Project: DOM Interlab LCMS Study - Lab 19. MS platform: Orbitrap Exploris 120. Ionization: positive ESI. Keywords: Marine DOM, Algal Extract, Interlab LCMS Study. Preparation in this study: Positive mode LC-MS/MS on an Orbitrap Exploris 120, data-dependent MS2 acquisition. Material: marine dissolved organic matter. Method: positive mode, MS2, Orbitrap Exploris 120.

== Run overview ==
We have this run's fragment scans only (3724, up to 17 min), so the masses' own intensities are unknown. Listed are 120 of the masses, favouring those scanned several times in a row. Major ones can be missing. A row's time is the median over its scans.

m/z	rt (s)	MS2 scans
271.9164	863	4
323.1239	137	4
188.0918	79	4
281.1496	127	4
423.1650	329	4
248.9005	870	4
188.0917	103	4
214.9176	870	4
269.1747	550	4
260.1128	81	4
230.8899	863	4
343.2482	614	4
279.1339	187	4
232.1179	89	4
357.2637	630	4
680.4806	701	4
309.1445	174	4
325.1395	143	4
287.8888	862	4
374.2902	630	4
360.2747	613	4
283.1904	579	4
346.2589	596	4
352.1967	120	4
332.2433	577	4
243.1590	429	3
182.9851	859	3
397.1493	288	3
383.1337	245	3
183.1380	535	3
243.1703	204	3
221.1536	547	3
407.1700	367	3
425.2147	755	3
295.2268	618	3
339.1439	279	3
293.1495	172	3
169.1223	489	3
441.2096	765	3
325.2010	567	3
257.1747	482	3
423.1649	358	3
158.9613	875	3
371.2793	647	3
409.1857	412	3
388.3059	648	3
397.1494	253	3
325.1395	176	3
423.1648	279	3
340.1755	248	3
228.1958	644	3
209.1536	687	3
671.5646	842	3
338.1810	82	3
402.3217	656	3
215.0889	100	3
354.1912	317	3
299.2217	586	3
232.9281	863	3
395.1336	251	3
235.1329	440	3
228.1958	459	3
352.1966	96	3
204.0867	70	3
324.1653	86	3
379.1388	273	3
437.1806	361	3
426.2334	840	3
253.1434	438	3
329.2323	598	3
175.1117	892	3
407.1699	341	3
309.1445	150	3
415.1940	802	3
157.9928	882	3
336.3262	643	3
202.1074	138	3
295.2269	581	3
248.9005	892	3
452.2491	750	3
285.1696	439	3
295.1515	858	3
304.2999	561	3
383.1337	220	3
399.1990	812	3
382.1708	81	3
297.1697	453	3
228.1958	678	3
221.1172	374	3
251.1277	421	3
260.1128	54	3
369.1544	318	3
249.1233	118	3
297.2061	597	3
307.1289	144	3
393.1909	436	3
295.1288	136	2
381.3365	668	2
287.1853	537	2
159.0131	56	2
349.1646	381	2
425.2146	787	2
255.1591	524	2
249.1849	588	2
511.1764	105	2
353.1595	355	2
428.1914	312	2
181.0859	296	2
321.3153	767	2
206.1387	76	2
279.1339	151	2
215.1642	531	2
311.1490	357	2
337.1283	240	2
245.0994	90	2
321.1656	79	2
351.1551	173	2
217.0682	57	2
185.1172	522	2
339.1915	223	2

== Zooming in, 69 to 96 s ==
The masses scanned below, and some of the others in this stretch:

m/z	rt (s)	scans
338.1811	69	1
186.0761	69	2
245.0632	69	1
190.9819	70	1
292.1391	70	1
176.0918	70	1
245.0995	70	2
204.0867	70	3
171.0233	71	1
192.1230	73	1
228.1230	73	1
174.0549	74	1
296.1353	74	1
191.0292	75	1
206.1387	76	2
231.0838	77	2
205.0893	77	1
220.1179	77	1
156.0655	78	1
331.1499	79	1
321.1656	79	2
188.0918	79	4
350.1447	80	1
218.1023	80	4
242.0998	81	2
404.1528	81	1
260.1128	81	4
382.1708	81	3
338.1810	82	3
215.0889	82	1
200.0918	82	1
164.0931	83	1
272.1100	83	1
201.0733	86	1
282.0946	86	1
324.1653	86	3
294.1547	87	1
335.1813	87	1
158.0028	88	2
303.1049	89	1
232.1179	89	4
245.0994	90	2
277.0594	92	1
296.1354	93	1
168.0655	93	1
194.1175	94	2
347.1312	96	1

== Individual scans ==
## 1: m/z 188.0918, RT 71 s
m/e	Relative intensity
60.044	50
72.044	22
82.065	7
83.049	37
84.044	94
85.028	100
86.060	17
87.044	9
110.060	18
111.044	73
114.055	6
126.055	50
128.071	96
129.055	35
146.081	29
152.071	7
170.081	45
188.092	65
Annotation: Ion formula C8H14NO4+; adduct and structure open. Estimated probability 1.00.
Fragment ions:
- 60.044: C2H6NO+ (loss of C6H8O3)
- 72.044: C3H6NO+ (loss of C5H8O3)
- 82.065: C5H8N+ (loss of C3H6O4)
- 83.049: C5H7O+ (loss of C3H7NO3)
- 84.044: C4H6NO+ (loss of C4H8O3)
- 85.028: C4H5O2+ (loss of C4H9NO2)
- 86.060: C4H8NO+ (loss of C4H6O3)
- 87.044: C4H7O2+ (loss of C4H7NO2)
- 110.060: C6H8NO+ (loss of C2H6O3)
- 111.044: C6H7O2+ (loss of C2H7NO2)
- 114.055: C5H8NO2+ (loss of C3H6O2)
- 126.055: C6H8NO2+ (loss of C2H6O2)
- 128.071: C6H10NO2+ (loss of C2H4O2)
- 129.055: C6H9O3+ (loss of C2H5NO)
- 146.081: C6H12NO3+ (loss of C2H2O)
- 152.071: C8H10NO2+ (loss of 2 H2O)
- 170.081: C8H12NO3+ (loss of H2O)
- 188.092: precursor

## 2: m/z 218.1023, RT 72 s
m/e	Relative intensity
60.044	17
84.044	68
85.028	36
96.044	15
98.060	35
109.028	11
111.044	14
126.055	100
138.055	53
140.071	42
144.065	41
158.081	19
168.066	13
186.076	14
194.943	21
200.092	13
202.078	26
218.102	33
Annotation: Ion formula C9H16NO5+; adduct and structure open. Possibly formed in the source. Estimated probability 1.00.
Fragment ions:
- 60.044: C2H6NO+ (loss of C7H10O4)
- 84.044: C4H6NO+ (loss of C5H10O4)
- 85.028: C4H5O2+ (loss of C5H11NO3)
- 96.044: C5H6NO+ (loss of C4H10O4)
- 98.060: C5H8NO+ (loss of C4H8O4)
- 109.028: C6H5O2+
- 111.044: C6H7O2+ (loss of C3H9NO3)
- 126.055: C6H8NO2+ (loss of C3H8O3)
- 138.055: C7H8NO2+
- 140.071: C7H10NO2+ (loss of C2H6O3)
- 144.065: C6H10NO3+ (loss of C3H6O2)
- 158.081: C7H12NO3+ (loss of C2H4O2)
- 168.066: C8H10NO3+
- 186.076: C8H12NO4+ (loss of CH4O)
- 200.092: C9H14NO4+ (loss of H2O)
- 218.102: precursor

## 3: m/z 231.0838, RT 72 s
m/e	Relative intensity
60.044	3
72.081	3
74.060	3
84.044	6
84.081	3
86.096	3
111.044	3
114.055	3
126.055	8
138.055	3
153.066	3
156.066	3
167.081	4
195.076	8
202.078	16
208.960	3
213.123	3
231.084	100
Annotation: Fragments with one fitting formula: 167.081 C8H11N2O2+, 156.066 C7H10NO3+, 153.066 C7H9N2O2+, 138.055 C7H8NO2+, 126.055 C6H8NO2+, 114.055 C5H8NO2+, 84.081 C5H10N+, 84.044 C4H6NO+, 74.060 C3H8NO+, 72.081 C4H10N+, 60.044 C2H6NO+. No formula scored well. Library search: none.

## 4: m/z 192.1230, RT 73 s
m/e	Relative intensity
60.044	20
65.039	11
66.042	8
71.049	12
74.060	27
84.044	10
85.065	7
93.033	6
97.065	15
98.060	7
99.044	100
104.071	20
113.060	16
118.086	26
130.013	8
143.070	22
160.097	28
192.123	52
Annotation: C8H18NO4+; most likely C8H17NO4 as [M+H]+. No structure assigned. Estimated probability 0.87.
Fragment ions:
- 60.044: C2H6NO+ (loss of C6H12O3)
- 65.039: C5H5+
- 71.049: C4H7O+ (loss of C4H11NO3)
- 74.060: C3H8NO+ (loss of C5H10O3)
- 84.044: C4H6NO+
- 85.065: C5H9O+ (loss of C3H9NO3)
- 93.033: C6H5O+
- 97.065: C6H9O+
- 98.060: C5H8NO+
- 99.044: C5H7O2+
- 104.071: C4H10NO2+ (loss of C4H8O2)
- 113.060: C6H9O2+
- 118.086: C5H12NO2+ (loss of C3H6O2)
- 143.070: C7H11O3+
- 160.097: C7H14NO3+ (loss of CH4O)
- 192.123: precursor

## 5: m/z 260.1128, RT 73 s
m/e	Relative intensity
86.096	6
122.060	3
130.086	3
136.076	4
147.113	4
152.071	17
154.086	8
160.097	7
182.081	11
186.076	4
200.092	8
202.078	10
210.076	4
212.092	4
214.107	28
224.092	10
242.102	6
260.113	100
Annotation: Ion formula C11H18NO6+; adduct and structure open. Estimated probability 1.00.
Fragment ions:
- 86.096: C5H12N+ (loss of C6H6O6)
- 122.060: C7H8NO+ (loss of C4H10O5)
- 130.086: C6H12NO2+ (loss of C5H6O4)
- 136.076: C8H10NO+ (loss of C3H8O5)
- 152.071: C8H10NO2+ (loss of C3H8O4)
- 154.086: C8H12NO2+ (loss of C3H6O4)
- 160.097: C7H14NO3+ (loss of C4H4O3)
- 182.081: C9H12NO3+ (loss of C2H6O3)
- 186.076: C8H12NO4+ (loss of C3H6O2)
- 200.092: C9H14NO4+ (loss of C2H4O2)
- 210.076: C10H12NO4+
- 212.092: C10H14NO4+ (loss of CH4O2)
- 214.107: C10H16NO4+ (loss of CH2O2)
- 224.092: C11H14NO4+ (loss of 2 H2O)
- 242.102: C11H16NO5+ (loss of H2O)
- 260.113: precursor

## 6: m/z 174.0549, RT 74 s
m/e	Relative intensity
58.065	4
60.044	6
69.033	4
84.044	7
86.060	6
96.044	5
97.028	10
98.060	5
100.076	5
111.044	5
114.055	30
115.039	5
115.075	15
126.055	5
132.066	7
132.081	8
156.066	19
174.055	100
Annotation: Ion formula C10H8NO2+; adduct and structure open.

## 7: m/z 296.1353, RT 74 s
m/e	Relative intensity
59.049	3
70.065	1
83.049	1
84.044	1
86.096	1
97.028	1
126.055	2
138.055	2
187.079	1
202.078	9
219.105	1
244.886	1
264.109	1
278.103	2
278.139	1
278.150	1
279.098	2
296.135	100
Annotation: Neutral losses: CH4O to 264.109. Fragments with one fitting formula: 138.055 C7H8NO2+, 126.055 C6H8NO2+, 97.028 C5H5O2+, 86.096 C5H12N+, 84.044 C4H6NO+, 83.049 C5H7O+, 70.065 C4H8N+, 59.049 C3H7O+. No formula scored well. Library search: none.

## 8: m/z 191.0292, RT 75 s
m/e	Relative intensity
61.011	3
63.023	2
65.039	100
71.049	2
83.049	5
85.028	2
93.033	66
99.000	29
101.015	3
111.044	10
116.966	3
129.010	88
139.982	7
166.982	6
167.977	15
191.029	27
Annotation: Fragments with one fitting formula: 65.039 C5H5+. Tentative formulas, best first: C7H12O2PS+ 0.08. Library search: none.

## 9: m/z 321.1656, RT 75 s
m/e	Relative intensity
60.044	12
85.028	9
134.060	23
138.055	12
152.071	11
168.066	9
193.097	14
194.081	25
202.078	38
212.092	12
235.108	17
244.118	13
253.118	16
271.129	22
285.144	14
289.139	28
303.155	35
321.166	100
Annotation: C13H25N2O7+; most likely C13H24N2O7 as [M+H]+. No structure assigned. Estimated probability 0.94.
Fragment ions:
- 60.044: C2H6NO+
- 85.028: C4H5O2+
- 134.060: C8H8NO+
- 138.055: C7H8NO2+
- 152.071: C8H10NO2+
- 168.066: C8H10NO3+
- 193.097: C10H13N2O2+
- 194.081: C10H12NO3+
- 212.092: C10H14NO4+
- 235.108: C12H15N2O3+
- 244.118: C11H18NO5+ (loss of C2H7NO2)
- 253.118: C12H17N2O4+
- 271.129: C12H19N2O5+
- 285.144: C13H21N2O5+ (loss of 2 H2O)
- 289.139: C12H21N2O6+ (loss of CH4O)
- 303.155: C13H23N2O6+ (loss of H2O)
- 321.166: precursor

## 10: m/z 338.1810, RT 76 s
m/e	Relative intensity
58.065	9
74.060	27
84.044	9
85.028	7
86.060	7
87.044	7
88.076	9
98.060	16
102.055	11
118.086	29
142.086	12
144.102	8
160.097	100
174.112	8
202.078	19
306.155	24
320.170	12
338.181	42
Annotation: Ion formula C14H28NO8+; adduct and structure open. Estimated probability 1.00.
Fragment ions:
- 58.065: C3H8N+
- 74.060: C3H8NO+
- 84.044: C4H6NO+
- 85.028: C4H5O2+
- 86.060: C4H8NO+
- 87.044: C4H7O2+
- 88.076: C4H10NO+
- 98.060: C5H8NO+
- 102.055: C4H8NO2+
- 118.086: C5H12NO2+
- 142.086: C7H12NO2+ (loss of C7H16O6)
- 144.102: C7H14NO2+ (loss of C7H14O6)
- 160.097: C7H14NO3+ (loss of C7H14O5)
- 174.112: C8H16NO3+ (loss of C6H12O5)
- 306.155: C13H24NO7+ (loss of CH4O)
- 320.170: C14H26NO7+ (loss of H2O)
- 338.181: precursor

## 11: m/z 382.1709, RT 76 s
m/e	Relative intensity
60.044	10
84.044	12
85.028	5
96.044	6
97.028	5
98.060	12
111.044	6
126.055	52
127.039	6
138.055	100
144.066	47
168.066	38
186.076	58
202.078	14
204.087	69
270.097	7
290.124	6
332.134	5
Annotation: C15H28NO10+; most likely C15H27NO10 as [M+H]+. No structure assigned. Estimated probability 0.98.
Fragment ions:
- 60.044: C2H6NO+
- 84.044: C4H6NO+
- 85.028: C4H5O2+
- 96.044: C5H6NO+
- 97.028: C5H5O2+
- 98.060: C5H8NO+
- 111.044: C6H7O2+
- 126.055: C6H8NO2+
- 127.039: C6H7O3+
- 138.055: C7H8NO2+
- 144.066: C6H10NO3+
- 168.066: C8H10NO3+
- 186.076: C8H12NO4+ (loss of C7H16O6)
- 204.087: C8H14NO5+ (loss of C7H14O5)
- 270.097: C12H16NO6+
- 290.124: C12H20NO7+ (loss of C3H8O3)
- 332.134: C14H22NO8+

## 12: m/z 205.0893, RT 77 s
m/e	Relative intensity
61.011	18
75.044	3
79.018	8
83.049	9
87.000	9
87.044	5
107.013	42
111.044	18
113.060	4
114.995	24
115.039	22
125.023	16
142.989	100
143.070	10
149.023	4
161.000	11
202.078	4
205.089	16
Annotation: Fragments with one fitting formula: 143.070 C7H11O3+, 115.039 C5H7O3+, 87.044 C4H7O2+, 83.049 C5H7O+. No formula scored well. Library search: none.

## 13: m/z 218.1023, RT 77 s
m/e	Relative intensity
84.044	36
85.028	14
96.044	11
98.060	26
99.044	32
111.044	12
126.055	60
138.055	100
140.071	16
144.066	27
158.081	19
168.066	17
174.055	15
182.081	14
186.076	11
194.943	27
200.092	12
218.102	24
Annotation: Ion formula C9H16NO5+; adduct and structure open. Possibly formed in the source. Estimated probability 1.00.
Fragment ions:
- 84.044: C4H6NO+ (loss of C5H10O4)
- 85.028: C4H5O2+ (loss of C5H11NO3)
- 96.044: C5H6NO+ (loss of C4H10O4)
- 98.060: C5H8NO+ (loss of C4H8O4)
- 99.044: C5H7O2+ (loss of C4H9NO3)
- 111.044: C6H7O2+ (loss of C3H9NO3)
- 126.055: C6H8NO2+ (loss of C3H8O3)
- 138.055: C7H8NO2+
- 140.071: C7H10NO2+ (loss of C2H6O3)
- 144.066: C6H10NO3+ (loss of C3H6O2)
- 158.081: C7H12NO3+ (loss of C2H4O2)
- 168.066: C8H10NO3+
- 182.081: C9H12NO3+ (loss of 2 H2O)
- 186.076: C8H12NO4+ (loss of CH4O)
- 200.092: C9H14NO4+ (loss of H2O)
- 218.102: precursor

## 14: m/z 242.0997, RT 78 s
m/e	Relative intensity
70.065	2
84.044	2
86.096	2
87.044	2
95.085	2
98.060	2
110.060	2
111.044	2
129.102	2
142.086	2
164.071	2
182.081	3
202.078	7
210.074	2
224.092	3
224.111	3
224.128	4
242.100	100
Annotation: C9H17NNaO5+; most likely C9H17NO5 as [M+Na]+. No structure assigned. Estimated probability 0.93. Likely class: Organooxygen compounds. This ion alone may not settle the call.
Fragment ions:
- 70.065: C4H8N+ (loss of C5H9NaO5)
- 84.044: C4H6NO+ (loss of C5H11NaO4)
- 86.096: C5H12N+ (loss of C4H5NaO5)
- 87.044: C4H7O2+ (loss of C5H10NNaO3)
- 95.085: C7H11+ (loss of C2H6NNaO5)
- 98.060: C5H8NO+ (loss of C4H9NaO4)
- 110.060: C6H8NO+
- 111.044: C6H7O2+
- 142.086: C7H12NO2+ (loss of C2H5NaO3)
- 164.071: C9H10NO2+
- 182.081: C9H12NO3+
- 210.074: C8H13NNaO4+ (loss of CH4O)
- 242.100: precursor

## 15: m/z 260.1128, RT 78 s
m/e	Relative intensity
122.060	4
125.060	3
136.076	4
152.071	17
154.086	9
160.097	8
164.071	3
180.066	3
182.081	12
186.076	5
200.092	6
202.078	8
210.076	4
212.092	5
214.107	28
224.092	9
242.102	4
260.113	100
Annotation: C11H18NO6+; most likely C11H17NO6 as [M+H]+. No structure assigned. Estimated probability 0.97. Likely class: Carboxylic acids and derivatives.
Fragment ions:
- 122.060: C7H8NO+ (loss of C4H10O5)
- 125.060: C7H9O2+ (loss of C4H9NO4)
- 136.076: C8H10NO+ (loss of C3H8O5)
- 152.071: C8H10NO2+ (loss of C3H8O4)
- 154.086: C8H12NO2+ (loss of C3H6O4)
- 160.097: C7H14NO3+ (loss of C4H4O3)
- 164.071: C9H10NO2+
- 180.066: C9H10NO3+
- 182.081: C9H12NO3+ (loss of C2H6O3)
- 186.076: C8H12NO4+ (loss of C3H6O2)
- 200.092: C9H14NO4+ (loss of C2H4O2)
- 210.076: C10H12NO4+
- 212.092: C10H14NO4+ (loss of CH4O2)
- 214.107: C10H16NO4+ (loss of CH2O2)
- 224.092: C11H14NO4+ (loss of 2 H2O)
- 242.102: C11H16NO5+ (loss of H2O)
- 260.113: precursor

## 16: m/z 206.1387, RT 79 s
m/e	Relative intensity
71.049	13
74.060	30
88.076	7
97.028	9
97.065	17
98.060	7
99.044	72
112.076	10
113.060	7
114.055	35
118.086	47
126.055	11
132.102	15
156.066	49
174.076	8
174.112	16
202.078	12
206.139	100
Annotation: Ion formula C9H20NO4+; adduct and structure open. Estimated probability 0.94.
Fragment ions:
- 71.049: C4H7O+ (loss of C5H13NO3)
- 74.060: C3H8NO+ (loss of C6H12O3)
- 88.076: C4H10NO+ (loss of C5H10O3)
- 97.028: C5H5O2+
- 97.065: C6H9O+
- 98.060: C5H8NO+
- 99.044: C5H7O2+
- 112.076: C6H10NO+
- 113.060: C6H9O2+
- 118.086: C5H12NO2+ (loss of C4H8O2)
- 126.055: C6H8NO2+
- 132.102: C6H14NO2+ (loss of C3H6O2)
- 174.112: C8H16NO3+ (loss of CH4O)
- 206.139: precursor

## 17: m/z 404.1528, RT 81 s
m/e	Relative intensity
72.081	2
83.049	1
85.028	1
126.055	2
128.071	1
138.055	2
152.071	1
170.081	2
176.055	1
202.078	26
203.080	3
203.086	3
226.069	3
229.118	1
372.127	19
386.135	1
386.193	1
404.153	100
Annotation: Comes out with scan 11, and the two masses fit one molecule, C15H27NO10, as [M+H]+ there and [M+Na]+ here. The ion is then C15H27NNaO10+.

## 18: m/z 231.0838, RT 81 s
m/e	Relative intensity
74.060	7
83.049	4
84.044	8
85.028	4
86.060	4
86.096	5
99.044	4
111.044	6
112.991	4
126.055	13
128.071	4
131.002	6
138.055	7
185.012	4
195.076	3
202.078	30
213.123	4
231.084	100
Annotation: Fragments with one fitting formula: 138.055 C7H8NO2+, 128.071 C6H10NO2+, 126.055 C6H8NO2+, 86.060 C4H8NO+, 84.044 C4H6NO+, 74.060 C3H8NO+. No formula scored well. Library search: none.

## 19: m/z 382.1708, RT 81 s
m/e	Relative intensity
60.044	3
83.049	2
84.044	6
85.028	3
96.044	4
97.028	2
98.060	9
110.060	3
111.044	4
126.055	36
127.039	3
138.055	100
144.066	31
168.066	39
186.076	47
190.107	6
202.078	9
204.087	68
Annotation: C15H28NO10+; most likely C15H27NO10 as [M+H]+. No structure assigned. Estimated probability 0.99. Likely class: Organooxygen compounds.
Fragment ions:
- 84.044: C4H6NO+
- 98.060: C5H8NO+
- 111.044: C6H7O2+
- 126.055: C6H8NO2+
- 138.055: C7H8NO2+
- 144.066: C6H10NO3+
- 168.066: C8H10NO3+
- 186.076: C8H12NO4+ (loss of C7H16O6)
- 190.107: C8H16NO4+ (loss of C7H12O6)
- 204.087: C8H14NO5+ (loss of C7H14O5)

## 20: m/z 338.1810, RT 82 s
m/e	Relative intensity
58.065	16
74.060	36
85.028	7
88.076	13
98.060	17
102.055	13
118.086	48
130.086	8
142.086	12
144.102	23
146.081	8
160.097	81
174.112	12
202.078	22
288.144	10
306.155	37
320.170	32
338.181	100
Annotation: Ion formula C14H28NO8+; adduct and structure open. Estimated probability 1.00.
Fragment ions:
- 58.065: C3H8N+
- 74.060: C3H8NO+
- 85.028: C4H5O2+
- 88.076: C4H10NO+
- 98.060: C5H8NO+
- 102.055: C4H8NO2+
- 118.086: C5H12NO2+
- 130.086: C6H12NO2+
- 142.086: C7H12NO2+ (loss of C7H16O6)
- 144.102: C7H14NO2+ (loss of C7H14O6)
- 146.081: C6H12NO3+ (loss of C8H16O5)
- 160.097: C7H14NO3+ (loss of C7H14O5)
- 174.112: C8H16NO3+ (loss of C6H12O5)
- 288.144: C13H22NO6+
- 306.155: C13H24NO7+ (loss of CH4O)
- 320.170: C14H26NO7+ (loss of H2O)
- 338.181: precursor

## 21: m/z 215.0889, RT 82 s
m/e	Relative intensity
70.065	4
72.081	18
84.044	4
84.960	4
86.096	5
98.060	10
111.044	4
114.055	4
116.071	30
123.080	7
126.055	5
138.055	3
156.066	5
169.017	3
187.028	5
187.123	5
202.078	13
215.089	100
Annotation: Fragments with one fitting formula: 156.066 C7H10NO3+, 138.055 C7H8NO2+, 98.060 C5H8NO+, 84.044 C4H6NO+, 72.081 C4H10N+, 70.065 C4H8N+. No formula scored well. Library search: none.

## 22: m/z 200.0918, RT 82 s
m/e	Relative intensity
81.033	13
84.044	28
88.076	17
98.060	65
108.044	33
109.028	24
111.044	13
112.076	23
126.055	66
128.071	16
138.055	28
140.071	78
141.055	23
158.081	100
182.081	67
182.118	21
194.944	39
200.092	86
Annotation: Ion formula C9H14NO4+; adduct and structure open. Possibly formed in the source. Estimated probability 1.00.
Fragment ions:
- 81.033: C5H5O+ (loss of C4H9NO3)
- 84.044: C4H6NO+ (loss of C5H8O3)
- 88.076: C4H10NO+ (loss of C5H4O3)
- 98.060: C5H8NO+ (loss of C4H6O3)
- 108.044: C6H6NO+ (loss of C3H8O3)
- 109.028: C6H5O2+ (loss of C3H9NO2)
- 111.044: C6H7O2+ (loss of C3H7NO2)
- 112.076: C6H10NO+ (loss of C3H4O3)
- 126.055: C6H8NO2+ (loss of C3H6O2)
- 128.071: C6H10NO2+ (loss of C3H4O2)
- 138.055: C7H8NO2+ (loss of C2H6O2)
- 140.071: C7H10NO2+ (loss of C2H4O2)
- 141.055: C7H9O3+ (loss of C2H5NO)
- 158.081: C7H12NO3+ (loss of C2H2O)
- 182.081: C9H12NO3+ (loss of H2O)
- 200.092: precursor

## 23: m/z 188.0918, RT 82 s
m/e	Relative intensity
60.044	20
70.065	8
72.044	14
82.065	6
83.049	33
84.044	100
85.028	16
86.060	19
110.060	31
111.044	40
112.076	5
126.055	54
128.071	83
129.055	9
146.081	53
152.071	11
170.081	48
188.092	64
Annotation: Ion formula C8H14NO4+; adduct and structure open. Estimated probability 1.00.
Fragment ions:
- 60.044: C2H6NO+ (loss of C6H8O3)
- 70.065: C4H8N+ (loss of C4H6O4)
- 72.044: C3H6NO+ (loss of C5H8O3)
- 82.065: C5H8N+ (loss of C3H6O4)
- 83.049: C5H7O+ (loss of C3H7NO3)
- 84.044: C4H6NO+ (loss of C4H8O3)
- 85.028: C4H5O2+ (loss of C4H9NO2)
- 86.060: C4H8NO+ (loss of C4H6O3)
- 110.060: C6H8NO+ (loss of C2H6O3)
- 111.044: C6H7O2+ (loss of C2H7NO2)
- 112.076: C6H10NO+ (loss of C2H4O3)
- 126.055: C6H8NO2+ (loss of C2H6O2)
- 128.071: C6H10NO2+ (loss of C2H4O2)
- 129.055: C6H9O3+ (loss of C2H5NO)
- 146.081: C6H12NO3+ (loss of C2H2O)
- 152.071: C8H10NO2+ (loss of 2 H2O)
- 170.081: C8H12NO3+ (loss of H2O)
- 188.092: precursor

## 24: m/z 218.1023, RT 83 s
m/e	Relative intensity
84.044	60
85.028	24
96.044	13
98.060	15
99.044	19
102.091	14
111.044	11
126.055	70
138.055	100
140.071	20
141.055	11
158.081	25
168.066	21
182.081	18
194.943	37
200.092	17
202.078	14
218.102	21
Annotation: Ion formula C9H16NO5+; adduct and structure open. Possibly formed in the source. Estimated probability 1.00.
Fragment ions:
- 84.044: C4H6NO+ (loss of C5H10O4)
- 85.028: C4H5O2+ (loss of C5H11NO3)
- 96.044: C5H6NO+ (loss of C4H10O4)
- 98.060: C5H8NO+ (loss of C4H8O4)
- 99.044: C5H7O2+ (loss of C4H9NO3)
- 102.091: C5H12NO+ (loss of C4H4O4)
- 111.044: C6H7O2+ (loss of C3H9NO3)
- 126.055: C6H8NO2+ (loss of C3H8O3)
- 138.055: C7H8NO2+
- 140.071: C7H10NO2+ (loss of C2H6O3)
- 141.055: C7H9O3+ (loss of C2H7NO2)
- 158.081: C7H12NO3+ (loss of C2H4O2)
- 168.066: C8H10NO3+
- 182.081: C9H12NO3+ (loss of 2 H2O)
- 200.092: C9H14NO4+ (loss of H2O)
- 218.102: precursor

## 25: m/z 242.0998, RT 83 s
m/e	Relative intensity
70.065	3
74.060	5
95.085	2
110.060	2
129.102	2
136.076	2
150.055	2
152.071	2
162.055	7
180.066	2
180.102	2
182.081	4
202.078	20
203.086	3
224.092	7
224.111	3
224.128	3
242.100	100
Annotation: Ion formula probably C9H17NNaO5+. This ion alone may not settle the call.

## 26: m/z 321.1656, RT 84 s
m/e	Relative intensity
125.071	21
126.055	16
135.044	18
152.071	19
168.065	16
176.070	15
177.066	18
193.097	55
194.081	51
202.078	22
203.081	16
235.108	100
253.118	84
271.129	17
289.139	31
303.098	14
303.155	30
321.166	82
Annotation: C13H25N2O7+; most likely C13H24N2O7 as [M+H]+. No structure assigned. Estimated probability 0.88.
Fragment ions:
- 125.071: C6H9N2O+ (loss of C7H16O6)
- 126.055: C6H8NO2+ (loss of C7H17NO5)
- 135.044: C8H7O2+
- 152.071: C8H10NO2+
- 168.065: C8H10NO3+
- 176.070: C10H10NO2+
- 193.097: C10H13N2O2+
- 194.081: C10H12NO3+
- 203.081: C11H11N2O2+
- 235.108: C12H15N2O3+
- 253.118: C12H17N2O4+
- 271.129: C12H19N2O5+
- 289.139: C12H21N2O6+ (loss of CH4O)
- 303.155: C13H23N2O6+ (loss of H2O)
- 321.166: precursor

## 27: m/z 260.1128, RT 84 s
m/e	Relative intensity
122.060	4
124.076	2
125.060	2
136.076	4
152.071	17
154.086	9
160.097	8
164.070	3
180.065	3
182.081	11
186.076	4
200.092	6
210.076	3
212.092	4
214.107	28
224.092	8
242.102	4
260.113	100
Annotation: C11H18NO6+; most likely C11H17NO6 as [M+H]+. No structure assigned. Estimated probability 0.97.
Fragment ions:
- 122.060: C7H8NO+ (loss of C4H10O5)
- 124.076: C7H10NO+ (loss of C4H8O5)
- 125.060: C7H9O2+ (loss of C4H9NO4)
- 136.076: C8H10NO+ (loss of C3H8O5)
- 152.071: C8H10NO2+ (loss of C3H8O4)
- 154.086: C8H12NO2+ (loss of C3H6O4)
- 160.097: C7H14NO3+ (loss of C4H4O3)
- 164.070: C9H10NO2+
- 180.065: C9H10NO3+
- 182.081: C9H12NO3+ (loss of C2H6O3)
- 186.076: C8H12NO4+ (loss of C3H6O2)
- 200.092: C9H14NO4+ (loss of C2H4O2)
- 210.076: C10H12NO4+
- 212.092: C10H14NO4+ (loss of CH4O2)
- 214.107: C10H16NO4+ (loss of CH2O2)
- 224.092: C11H14NO4+ (loss of 2 H2O)
- 242.102: C11H16NO5+ (loss of H2O)
- 260.113: precursor

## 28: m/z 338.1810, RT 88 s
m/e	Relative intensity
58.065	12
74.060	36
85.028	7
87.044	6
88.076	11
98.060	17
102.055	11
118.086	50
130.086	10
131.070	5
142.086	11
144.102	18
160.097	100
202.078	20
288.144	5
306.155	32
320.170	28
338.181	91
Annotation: Ion formula C14H28NO8+; adduct and structure open. Estimated probability 1.00.
Fragment ions:
- 58.065: C3H8N+
- 74.060: C3H8NO+
- 85.028: C4H5O2+
- 87.044: C4H7O2+
- 88.076: C4H10NO+
- 98.060: C5H8NO+
- 102.055: C4H8NO2+
- 118.086: C5H12NO2+
- 130.086: C6H12NO2+
- 131.070: C6H11O3+
- 142.086: C7H12NO2+ (loss of C7H16O6)
- 144.102: C7H14NO2+ (loss of C7H14O6)
- 160.097: C7H14NO3+ (loss of C7H14O5)
- 288.144: C13H22NO6+
- 306.155: C13H24NO7+ (loss of CH4O)
- 320.170: C14H26NO7+ (loss of H2O)
- 338.181: precursor

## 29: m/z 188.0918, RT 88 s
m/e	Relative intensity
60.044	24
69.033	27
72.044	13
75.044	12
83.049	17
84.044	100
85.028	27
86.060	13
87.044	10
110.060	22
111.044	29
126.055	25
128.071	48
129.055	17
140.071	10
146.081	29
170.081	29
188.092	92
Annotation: Ion formula C8H14NO4+; adduct and structure open. Estimated probability 1.00. Likely class: Organooxygen compounds.
Fragment ions:
- 60.044: C2H6NO+ (loss of C6H8O3)
- 69.033: C4H5O+ (loss of C4H9NO3)
- 72.044: C3H6NO+ (loss of C5H8O3)
- 75.044: C3H7O2+ (loss of C5H7NO2)
- 83.049: C5H7O+ (loss of C3H7NO3)
- 84.044: C4H6NO+ (loss of C4H8O3)
- 85.028: C4H5O2+ (loss of C4H9NO2)
- 86.060: C4H8NO+ (loss of C4H6O3)
- 87.044: C4H7O2+ (loss of C4H7NO2)
- 110.060: C6H8NO+ (loss of C2H6O3)
- 111.044: C6H7O2+ (loss of C2H7NO2)
- 126.055: C6H8NO2+ (loss of C2H6O2)
- 128.071: C6H10NO2+ (loss of C2H4O2)
- 129.055: C6H9O3+ (loss of C2H5NO)
- 140.071: C7H10NO2+ (loss of CH4O2)
- 146.081: C6H12NO3+ (loss of C2H2O)
- 170.081: C8H12NO3+ (loss of H2O)
- 188.092: precursor

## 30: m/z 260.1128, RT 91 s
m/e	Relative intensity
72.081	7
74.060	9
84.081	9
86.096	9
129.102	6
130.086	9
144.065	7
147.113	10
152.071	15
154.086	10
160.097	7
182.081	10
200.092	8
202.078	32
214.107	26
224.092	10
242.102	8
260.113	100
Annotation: C11H18NO6+; most likely C11H17NO6 as [M+H]+. No structure assigned. Estimated probability 0.85.
Fragment ions:
- 72.081: C4H10N+ (loss of C7H8O6)
- 74.060: C3H8NO+ (loss of C8H10O5)
- 84.081: C5H10N+ (loss of C6H8O6)
- 86.096: C5H12N+ (loss of C6H6O6)
- 130.086: C6H12NO2+ (loss of C5H6O4)
- 144.065: C6H10NO3+ (loss of C5H8O3)
- 152.071: C8H10NO2+ (loss of C3H8O4)
- 154.086: C8H12NO2+ (loss of C3H6O4)
- 160.097: C7H14NO3+ (loss of C4H4O3)
- 182.081: C9H12NO3+ (loss of C2H6O3)
- 200.092: C9H14NO4+ (loss of C2H4O2)
- 214.107: C10H16NO4+ (loss of CH2O2)
- 224.092: C11H14NO4+ (loss of 2 H2O)
- 242.102: C11H16NO5+ (loss of H2O)
- 260.113: precursor

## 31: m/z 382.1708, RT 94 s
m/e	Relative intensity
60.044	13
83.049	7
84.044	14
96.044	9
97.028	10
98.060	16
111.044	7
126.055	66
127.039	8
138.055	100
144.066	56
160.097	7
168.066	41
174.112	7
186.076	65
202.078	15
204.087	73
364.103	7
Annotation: C15H28NO10+; most likely C15H27NO10 as [M+H]+. No structure assigned. Estimated probability 0.98.
Fragment ions:
- 60.044: C2H6NO+
- 83.049: C5H7O+
- 84.044: C4H6NO+
- 96.044: C5H6NO+
- 97.028: C5H5O2+
- 98.060: C5H8NO+
- 111.044: C6H7O2+
- 126.055: C6H8NO2+
- 127.039: C6H7O3+
- 138.055: C7H8NO2+
- 144.066: C6H10NO3+
- 160.097: C7H14NO3+
- 168.066: C8H10NO3+
- 174.112: C8H16NO3+
- 186.076: C8H12NO4+ (loss of C7H16O6)
- 204.087: C8H14NO5+ (loss of C7H14O5)

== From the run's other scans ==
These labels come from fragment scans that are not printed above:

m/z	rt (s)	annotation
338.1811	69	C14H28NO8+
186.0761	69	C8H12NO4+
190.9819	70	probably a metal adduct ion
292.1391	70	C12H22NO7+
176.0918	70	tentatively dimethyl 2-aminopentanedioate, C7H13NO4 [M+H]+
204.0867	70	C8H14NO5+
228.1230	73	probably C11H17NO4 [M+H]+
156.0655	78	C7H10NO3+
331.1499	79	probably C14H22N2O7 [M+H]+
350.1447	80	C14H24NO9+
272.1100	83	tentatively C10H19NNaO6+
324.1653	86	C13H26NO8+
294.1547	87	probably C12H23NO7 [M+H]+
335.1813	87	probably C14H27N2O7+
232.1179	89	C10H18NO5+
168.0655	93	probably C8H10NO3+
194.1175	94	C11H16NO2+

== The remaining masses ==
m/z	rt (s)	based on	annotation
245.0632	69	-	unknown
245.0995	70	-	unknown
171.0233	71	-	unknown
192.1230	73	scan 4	probably C8H17NO4 [M+H]+
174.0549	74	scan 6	probably C10H8NO2+
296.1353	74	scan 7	unknown
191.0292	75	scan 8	unknown
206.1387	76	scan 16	C9H20NO4+
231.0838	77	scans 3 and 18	unknown
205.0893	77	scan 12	unknown
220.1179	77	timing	probably [M+H]+ of the molecule that gives 242.0998 (C9H17NO5)
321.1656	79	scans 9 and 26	probably C13H24N2O7 [M+H]+
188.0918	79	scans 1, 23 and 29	C8H14NO4+
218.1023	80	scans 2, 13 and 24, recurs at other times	C9H16NO5+ (perhaps background, or a peak's tail)
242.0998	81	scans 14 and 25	probably C9H17NO5 [M+Na]+
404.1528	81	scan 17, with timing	probably [M+Na]+ of the molecule that gives 382.1708 (C15H27NO10)
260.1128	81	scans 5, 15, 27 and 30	probably C11H17NO6 [M+H]+
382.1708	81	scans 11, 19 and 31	probably C15H27NO10 [M+H]+
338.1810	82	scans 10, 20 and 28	C14H28NO8+
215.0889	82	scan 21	unknown
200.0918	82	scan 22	C9H14NO4+
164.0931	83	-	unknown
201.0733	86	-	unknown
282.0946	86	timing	probably [M+Na]+ of the molecule that gives 260.1128 (C11H17NO6)
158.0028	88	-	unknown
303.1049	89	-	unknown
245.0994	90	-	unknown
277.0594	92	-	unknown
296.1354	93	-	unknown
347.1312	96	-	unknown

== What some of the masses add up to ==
- At 81 s, 2 masses probably come from one molecule, C9H17NO5: 242.0998 [M+Na]+ and 220.1179 [M+H]+.
- At 81 s, 2 masses probably come from one molecule, C11H17NO6: 260.1128 [M+H]+ and 282.0946 [M+Na]+.
- At 81 s, 2 masses probably come from one molecule, C15H27NO10: 382.1708 [M+H]+ and 404.1528 [M+Na]+.